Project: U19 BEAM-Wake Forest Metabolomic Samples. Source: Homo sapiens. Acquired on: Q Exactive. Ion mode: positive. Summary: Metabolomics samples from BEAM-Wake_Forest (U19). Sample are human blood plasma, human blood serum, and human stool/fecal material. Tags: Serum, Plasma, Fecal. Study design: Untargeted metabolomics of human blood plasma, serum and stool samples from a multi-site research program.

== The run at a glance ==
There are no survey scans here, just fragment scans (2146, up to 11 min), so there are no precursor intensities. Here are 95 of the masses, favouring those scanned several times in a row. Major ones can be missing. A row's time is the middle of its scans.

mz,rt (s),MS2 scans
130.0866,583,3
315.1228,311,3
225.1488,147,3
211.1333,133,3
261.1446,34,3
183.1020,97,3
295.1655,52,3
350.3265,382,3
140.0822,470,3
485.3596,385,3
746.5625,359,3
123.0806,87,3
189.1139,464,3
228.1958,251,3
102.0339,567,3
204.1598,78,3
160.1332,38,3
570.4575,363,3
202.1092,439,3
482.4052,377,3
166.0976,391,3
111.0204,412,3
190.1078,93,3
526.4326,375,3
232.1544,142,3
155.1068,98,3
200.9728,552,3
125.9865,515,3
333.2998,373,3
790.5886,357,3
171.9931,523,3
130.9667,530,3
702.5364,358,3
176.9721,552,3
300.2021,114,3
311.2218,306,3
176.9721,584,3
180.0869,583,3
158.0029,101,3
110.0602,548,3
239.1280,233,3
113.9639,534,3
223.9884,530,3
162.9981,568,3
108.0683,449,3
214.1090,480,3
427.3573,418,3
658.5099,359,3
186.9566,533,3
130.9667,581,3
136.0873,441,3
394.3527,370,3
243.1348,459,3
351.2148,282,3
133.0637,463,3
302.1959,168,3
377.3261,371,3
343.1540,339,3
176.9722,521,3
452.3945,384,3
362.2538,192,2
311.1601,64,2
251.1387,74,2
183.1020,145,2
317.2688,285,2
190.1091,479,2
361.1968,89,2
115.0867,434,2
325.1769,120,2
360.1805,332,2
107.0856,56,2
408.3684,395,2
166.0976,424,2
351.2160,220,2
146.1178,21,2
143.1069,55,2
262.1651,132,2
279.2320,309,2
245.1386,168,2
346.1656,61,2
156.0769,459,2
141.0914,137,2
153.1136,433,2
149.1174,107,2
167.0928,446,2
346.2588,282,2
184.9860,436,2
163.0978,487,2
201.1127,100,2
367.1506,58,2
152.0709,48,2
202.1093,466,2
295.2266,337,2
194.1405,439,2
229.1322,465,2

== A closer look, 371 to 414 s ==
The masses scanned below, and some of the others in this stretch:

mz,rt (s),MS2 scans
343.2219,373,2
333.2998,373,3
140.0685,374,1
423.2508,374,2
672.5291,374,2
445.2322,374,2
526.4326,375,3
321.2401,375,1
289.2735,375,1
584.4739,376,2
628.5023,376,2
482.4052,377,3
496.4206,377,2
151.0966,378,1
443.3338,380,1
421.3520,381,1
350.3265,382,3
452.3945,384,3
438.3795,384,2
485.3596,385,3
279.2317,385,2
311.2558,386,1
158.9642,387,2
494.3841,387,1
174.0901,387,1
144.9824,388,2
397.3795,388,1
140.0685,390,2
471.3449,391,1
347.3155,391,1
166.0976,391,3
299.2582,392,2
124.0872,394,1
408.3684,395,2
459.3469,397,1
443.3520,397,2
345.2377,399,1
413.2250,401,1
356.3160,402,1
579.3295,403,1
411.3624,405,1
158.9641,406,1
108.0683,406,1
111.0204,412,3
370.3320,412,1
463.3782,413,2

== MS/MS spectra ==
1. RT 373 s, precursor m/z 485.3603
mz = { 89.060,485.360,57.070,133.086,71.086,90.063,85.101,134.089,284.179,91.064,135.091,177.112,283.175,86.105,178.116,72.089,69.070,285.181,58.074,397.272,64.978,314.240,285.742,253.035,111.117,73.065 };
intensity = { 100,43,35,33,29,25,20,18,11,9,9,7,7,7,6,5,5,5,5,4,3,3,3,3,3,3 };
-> Ion C29H50NaO4+, likely [M+Na]+ of C29H50O4; structure open. Likely class: Prenol lipids. Another ion of the same compound would help confirm this.

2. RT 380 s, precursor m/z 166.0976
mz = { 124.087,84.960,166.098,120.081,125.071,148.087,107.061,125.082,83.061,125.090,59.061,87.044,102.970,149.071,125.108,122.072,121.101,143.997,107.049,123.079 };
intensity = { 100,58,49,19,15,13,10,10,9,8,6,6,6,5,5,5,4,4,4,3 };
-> Losses from the precursor: H2O to 148.087, C2H2O to 124.087. Ion C8H12N3O+, likely [M+H]+ of C8H11N3O; structure open.
Candidates for C8H11N3O [M+H]+, with the chance of each:
N-(2,4-diaminophenyl)acetamide, CC(=O)Nc1ccc(N)cc1N 0.08
CC(=O)Nc1cnc(C)nc1C (in silico) 0.05
N-(2,5-dimethylpyrimidin-4-yl)acetamide, CC(=O)Nc1nc(C)ncc1C (in silico) 0.03
other 0.84

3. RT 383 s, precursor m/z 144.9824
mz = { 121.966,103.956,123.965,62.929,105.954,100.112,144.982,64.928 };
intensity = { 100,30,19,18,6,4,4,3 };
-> Likely inorganic or metal-containing ion.

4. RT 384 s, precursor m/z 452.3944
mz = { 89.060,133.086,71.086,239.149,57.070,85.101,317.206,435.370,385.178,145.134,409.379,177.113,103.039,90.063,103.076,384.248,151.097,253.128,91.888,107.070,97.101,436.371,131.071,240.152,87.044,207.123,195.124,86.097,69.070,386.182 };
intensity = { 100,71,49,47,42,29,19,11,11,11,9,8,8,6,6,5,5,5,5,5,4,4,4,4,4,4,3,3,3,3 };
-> Tentatively CCCCCCCCCCCCCCOCCOCCOCCOCCOCCO or a related isomer (C24H50O6, [M+NH4]+). Likely class: Organooxygen compounds.

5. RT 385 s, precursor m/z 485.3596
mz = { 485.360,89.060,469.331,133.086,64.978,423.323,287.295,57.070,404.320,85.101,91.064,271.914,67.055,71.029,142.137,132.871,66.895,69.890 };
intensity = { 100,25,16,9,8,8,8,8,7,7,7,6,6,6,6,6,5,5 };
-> Ion C29H50NaO4+, likely [M+Na]+ of C29H50O4; structure open. Likely class: Prenol lipids. Another ion of the same compound would help confirm this.

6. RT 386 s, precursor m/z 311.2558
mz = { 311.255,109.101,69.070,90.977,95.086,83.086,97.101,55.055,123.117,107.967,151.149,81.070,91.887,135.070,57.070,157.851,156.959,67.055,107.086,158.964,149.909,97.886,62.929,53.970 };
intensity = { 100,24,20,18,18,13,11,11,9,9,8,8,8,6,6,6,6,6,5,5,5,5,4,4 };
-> Ion C17H36NaO3+, likely [M+Na]+ of C17H36O3; structure open. Another ion of the same compound would help confirm this.

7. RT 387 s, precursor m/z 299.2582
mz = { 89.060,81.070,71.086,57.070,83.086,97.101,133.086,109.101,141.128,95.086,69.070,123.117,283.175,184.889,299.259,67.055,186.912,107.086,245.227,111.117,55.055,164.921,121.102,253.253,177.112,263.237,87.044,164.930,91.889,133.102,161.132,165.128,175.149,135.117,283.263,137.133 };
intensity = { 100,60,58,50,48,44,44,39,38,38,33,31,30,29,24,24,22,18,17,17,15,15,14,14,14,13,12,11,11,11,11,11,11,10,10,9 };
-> Losses from the precursor: 2 H2O to 263.237, CH2O2 to 253.253, 3 H2O to 245.227. Ion C18H35O3+, likely [M+H]+ of C18H34O3; structure open.
Candidates for C18H34O3 [M+H]+, with the chance of each:
FA 18:1+1O, CCCCCCCCC1OC1CCCCCCCC(=O)O 0.06
10-Oxooctadecanoic acid, CCCCCCCCC(=O)CCCCCCCCC(=O)O 0.04
other 0.90

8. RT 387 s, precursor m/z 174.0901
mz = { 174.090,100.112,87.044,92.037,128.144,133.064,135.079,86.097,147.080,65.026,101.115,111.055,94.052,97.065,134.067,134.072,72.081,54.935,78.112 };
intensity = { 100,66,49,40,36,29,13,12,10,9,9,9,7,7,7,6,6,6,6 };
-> Losses from the precursor: HCN to 147.080. Fragments with one fitting formula: 134.072 C7H8N3+, 100.112 C6H14N+, 97.065 C6H9O+, 86.097 C5H12N+, 72.081 C4H10N+. No confident formula. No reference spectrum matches.

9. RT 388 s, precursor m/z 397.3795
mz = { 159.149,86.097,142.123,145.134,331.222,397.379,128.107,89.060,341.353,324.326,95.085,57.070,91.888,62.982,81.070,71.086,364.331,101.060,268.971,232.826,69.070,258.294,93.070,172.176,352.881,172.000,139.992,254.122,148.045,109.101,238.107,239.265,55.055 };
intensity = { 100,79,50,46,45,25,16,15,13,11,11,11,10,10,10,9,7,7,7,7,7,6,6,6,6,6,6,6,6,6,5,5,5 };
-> Ion C24H49N2O2+, likely [M+H]+ of C24H48N2O2; structure open.
Candidates for C24H48N2O2 [M+H]+, with the chance of each:
CCCCCCCCCCCCCCCC(=O)NCCCCCNC(=O)CC (in silico) 0.13
other 0.87

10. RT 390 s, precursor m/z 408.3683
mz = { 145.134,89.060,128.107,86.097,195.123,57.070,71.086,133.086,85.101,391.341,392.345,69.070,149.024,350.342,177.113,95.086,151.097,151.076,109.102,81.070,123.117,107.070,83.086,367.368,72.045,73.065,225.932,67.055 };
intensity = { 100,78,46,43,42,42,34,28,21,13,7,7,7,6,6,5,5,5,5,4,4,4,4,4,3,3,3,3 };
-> Losses from the precursor: NH3 to 391.341. Ion formula C22H50NO5+; adduct and structure open.

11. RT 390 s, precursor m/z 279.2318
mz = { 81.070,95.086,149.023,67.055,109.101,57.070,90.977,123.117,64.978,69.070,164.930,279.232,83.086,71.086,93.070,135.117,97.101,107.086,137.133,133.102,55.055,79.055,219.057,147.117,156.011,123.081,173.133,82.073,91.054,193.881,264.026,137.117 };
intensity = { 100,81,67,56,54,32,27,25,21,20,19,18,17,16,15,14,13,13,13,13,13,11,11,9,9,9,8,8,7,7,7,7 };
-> A weak lead: FA 18:2;O, C18H32O3, [M+H-H2O]+.

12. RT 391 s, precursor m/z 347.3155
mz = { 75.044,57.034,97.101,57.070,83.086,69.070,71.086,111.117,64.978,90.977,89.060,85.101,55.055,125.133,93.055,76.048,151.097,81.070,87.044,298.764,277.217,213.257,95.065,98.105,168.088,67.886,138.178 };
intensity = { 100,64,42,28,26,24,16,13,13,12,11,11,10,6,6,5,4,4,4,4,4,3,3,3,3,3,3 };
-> Ion C20H43O4+, likely [M+H]+ of C20H42O4; structure open.
Candidates for C20H42O4 [M+H]+, with the chance of each:
3-(2-hydroxyheptadecoxy)propane-1,2-diol, CCCCCCCCCCCCCCCC(O)COCC(O)CO 0.05
1-O-(2R-methoxy-hexadecyl)-glycerol, CCCCCCCCCCCCCCC(COCC(O)CO)OC 0.05
other 0.90

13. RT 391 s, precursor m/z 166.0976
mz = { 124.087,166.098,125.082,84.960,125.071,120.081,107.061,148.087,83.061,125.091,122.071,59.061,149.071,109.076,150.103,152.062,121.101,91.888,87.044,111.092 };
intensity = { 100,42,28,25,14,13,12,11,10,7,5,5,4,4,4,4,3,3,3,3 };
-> Losses from the precursor: H2O to 148.087, C2H2O to 124.087. Ion C8H12N3O+, likely [M+H]+ of C8H11N3O; structure open.
Candidates for C8H11N3O [M+H]+, with the chance of each:
N-(2,5-dimethylpyrimidin-4-yl)acetamide, CC(=O)Nc1nc(C)ncc1C (in silico) 0.09
CC(=O)Nc1cnc(C)nc1C (in silico) 0.04
CC(=O)Nc1nc(C)cnc1C (in silico) 0.04
other 0.83

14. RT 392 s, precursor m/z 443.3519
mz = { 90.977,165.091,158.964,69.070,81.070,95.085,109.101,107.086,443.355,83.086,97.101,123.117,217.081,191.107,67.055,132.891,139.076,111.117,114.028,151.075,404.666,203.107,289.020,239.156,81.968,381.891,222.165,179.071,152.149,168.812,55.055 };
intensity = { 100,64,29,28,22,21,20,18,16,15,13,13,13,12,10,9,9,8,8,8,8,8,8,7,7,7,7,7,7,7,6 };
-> Tentative composition C29H47O3+.
Candidates, with the chance of each:
13'-carboxy-alpha-tocopherol, Cc1c(C)c2c(c(C)c1O)CCC(C)(CCCC(C)CCCC(C)CCCC(C)C(=O)O)O2 as [M+H-H2O]+ 0.14
CC(=O)Oc1cc(C)c2c(c1)C=CC(C)(CCCC(C)CCCC(C)CCCC(C)C)O2 as [M+H]+ 0.06
other 0.80

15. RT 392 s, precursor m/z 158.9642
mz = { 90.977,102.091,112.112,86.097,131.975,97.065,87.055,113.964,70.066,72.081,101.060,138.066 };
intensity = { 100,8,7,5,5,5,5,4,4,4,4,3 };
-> Likely salt cluster ion. A better scan would help confirm this.

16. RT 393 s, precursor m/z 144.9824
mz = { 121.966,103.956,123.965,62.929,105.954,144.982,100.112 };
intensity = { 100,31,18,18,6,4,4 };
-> Likely inorganic or metal-containing ion.

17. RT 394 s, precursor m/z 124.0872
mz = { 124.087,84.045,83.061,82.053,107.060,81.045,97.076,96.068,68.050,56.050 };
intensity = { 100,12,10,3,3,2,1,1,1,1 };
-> Losses from the precursor: NH3 to 107.060. Ion formula C6H10N3+; adduct and structure open.

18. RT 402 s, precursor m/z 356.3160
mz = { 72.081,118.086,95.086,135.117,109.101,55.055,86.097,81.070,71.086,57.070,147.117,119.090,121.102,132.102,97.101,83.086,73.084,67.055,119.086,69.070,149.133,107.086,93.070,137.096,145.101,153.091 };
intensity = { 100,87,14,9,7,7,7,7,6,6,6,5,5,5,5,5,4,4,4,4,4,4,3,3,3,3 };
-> Ion C21H42NO3+, likely [M+H]+ of C21H41NO3; structure open. Likely class: Carboxylic acids and derivatives.
Candidates for C21H41NO3 [M+H]+, with the chance of each:
N-Palmitoyl valine, CCCCCCCCCCCCCCCC(=O)NC(C(=O)O)C(C)C 0.19
2-(hexadecanoylamino)pentanoic acid, CCCCCCCCCCCCCCCC(=O)NC(CCC)C(=O)O 0.03
other 0.78

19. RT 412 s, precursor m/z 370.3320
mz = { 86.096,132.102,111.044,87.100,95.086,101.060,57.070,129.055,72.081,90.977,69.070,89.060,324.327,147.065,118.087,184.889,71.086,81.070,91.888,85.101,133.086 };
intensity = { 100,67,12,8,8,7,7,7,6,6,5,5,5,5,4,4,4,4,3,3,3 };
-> Ion C22H44NO3+, likely [M+H]+ of C22H43NO3; structure open. Likely class: Carboxylic acids and derivatives.

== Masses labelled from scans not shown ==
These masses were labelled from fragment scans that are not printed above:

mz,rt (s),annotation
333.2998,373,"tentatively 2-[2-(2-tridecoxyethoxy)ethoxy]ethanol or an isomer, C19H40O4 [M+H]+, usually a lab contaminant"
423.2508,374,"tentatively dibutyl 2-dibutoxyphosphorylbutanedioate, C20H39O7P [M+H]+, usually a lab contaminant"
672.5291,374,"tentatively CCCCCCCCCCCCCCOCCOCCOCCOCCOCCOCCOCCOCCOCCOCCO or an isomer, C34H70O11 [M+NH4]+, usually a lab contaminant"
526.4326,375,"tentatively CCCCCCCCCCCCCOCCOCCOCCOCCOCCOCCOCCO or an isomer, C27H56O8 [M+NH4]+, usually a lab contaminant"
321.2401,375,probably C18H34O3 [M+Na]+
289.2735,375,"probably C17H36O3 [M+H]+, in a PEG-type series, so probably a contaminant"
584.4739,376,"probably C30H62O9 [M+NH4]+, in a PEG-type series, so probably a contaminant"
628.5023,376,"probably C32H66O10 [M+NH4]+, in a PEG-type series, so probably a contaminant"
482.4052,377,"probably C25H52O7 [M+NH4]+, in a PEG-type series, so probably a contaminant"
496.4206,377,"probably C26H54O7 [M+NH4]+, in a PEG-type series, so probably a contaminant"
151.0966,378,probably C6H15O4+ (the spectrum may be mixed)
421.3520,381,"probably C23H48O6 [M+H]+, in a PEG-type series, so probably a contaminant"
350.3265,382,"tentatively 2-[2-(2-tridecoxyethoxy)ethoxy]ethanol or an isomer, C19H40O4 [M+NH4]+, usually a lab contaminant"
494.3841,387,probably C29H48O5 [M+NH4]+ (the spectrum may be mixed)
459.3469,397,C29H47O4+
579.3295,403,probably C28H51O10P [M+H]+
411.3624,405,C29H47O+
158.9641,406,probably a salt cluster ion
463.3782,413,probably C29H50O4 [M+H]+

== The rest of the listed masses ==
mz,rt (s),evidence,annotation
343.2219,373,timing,probably [M+2Na-H]+ of the molecule that gives 321.2401 (C18H34O3)
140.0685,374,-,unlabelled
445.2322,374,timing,"probably [M+Na]+ of the molecule that gives 423.2508 (tentatively dibutyl 2-dibutoxyphosphorylbutanedioate), usually a lab contaminant"
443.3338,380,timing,"probably [M+Na]+ of the molecule that gives 421.3520 (C23H48O6), in a PEG-type series, so probably a contaminant"
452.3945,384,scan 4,"tentatively CCCCCCCCCCCCCCOCCOCCOCCOCCOCCO or an isomer, C24H50O6 [M+NH4]+, usually a lab contaminant"
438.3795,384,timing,"probably [M+NH4]+ of the molecule that gives 421.3520 (C23H48O6), in a PEG-type series, so probably a contaminant"
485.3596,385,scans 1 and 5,probably C29H50O4 [M+Na]+
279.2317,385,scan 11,"tentatively FA 18:2;O, C18H32O3 [M+H-H2O]+"
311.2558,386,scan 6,probably C17H36O3 [M+Na]+
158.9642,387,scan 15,probably a salt cluster ion
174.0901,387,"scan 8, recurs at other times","unlabelled (perhaps background, or a peak's tail)"
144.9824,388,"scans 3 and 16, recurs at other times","probably an inorganic or metal-containing ion (perhaps background, or a peak's tail)"
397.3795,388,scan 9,probably C24H48N2O2 [M+H]+
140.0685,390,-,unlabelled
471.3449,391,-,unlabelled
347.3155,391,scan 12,probably C20H42O4 [M+H]+
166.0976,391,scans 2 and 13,probably C8H11N3O [M+H]+
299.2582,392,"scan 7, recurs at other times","probably C18H34O3 [M+H]+ (perhaps background, or a peak's tail)"
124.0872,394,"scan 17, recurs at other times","C6H10N3+ (perhaps background, or a peak's tail)"
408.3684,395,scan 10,"C22H50NO5+, in a PEG-type series, so probably a contaminant"
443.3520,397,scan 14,tentatively C29H47O3+
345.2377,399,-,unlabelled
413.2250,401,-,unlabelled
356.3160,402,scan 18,probably C21H41NO3 [M+H]+
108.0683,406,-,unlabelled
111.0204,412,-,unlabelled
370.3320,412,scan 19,probably C22H43NO3 [M+H]+

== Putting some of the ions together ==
- At 374 s, 2 masses probably come from one molecule, tentatively dibutyl 2-dibutoxyphosphorylbutanedioate (C20H39O7P), usually a lab contaminant: 423.2508 [M+H]+ and 445.2322 [M+Na]+.
- At 375 s, 2 masses probably come from one molecule, C18H34O3: 321.2401 [M+Na]+ and 343.2219 [M+2Na-H]+.
- At 381 s, 3 masses probably come from one molecule, C23H48O6, in a PEG-type series, so probably a contaminant: 421.3520 [M+H]+, 443.3338 [M+Na]+ and 438.3795 [M+NH4]+.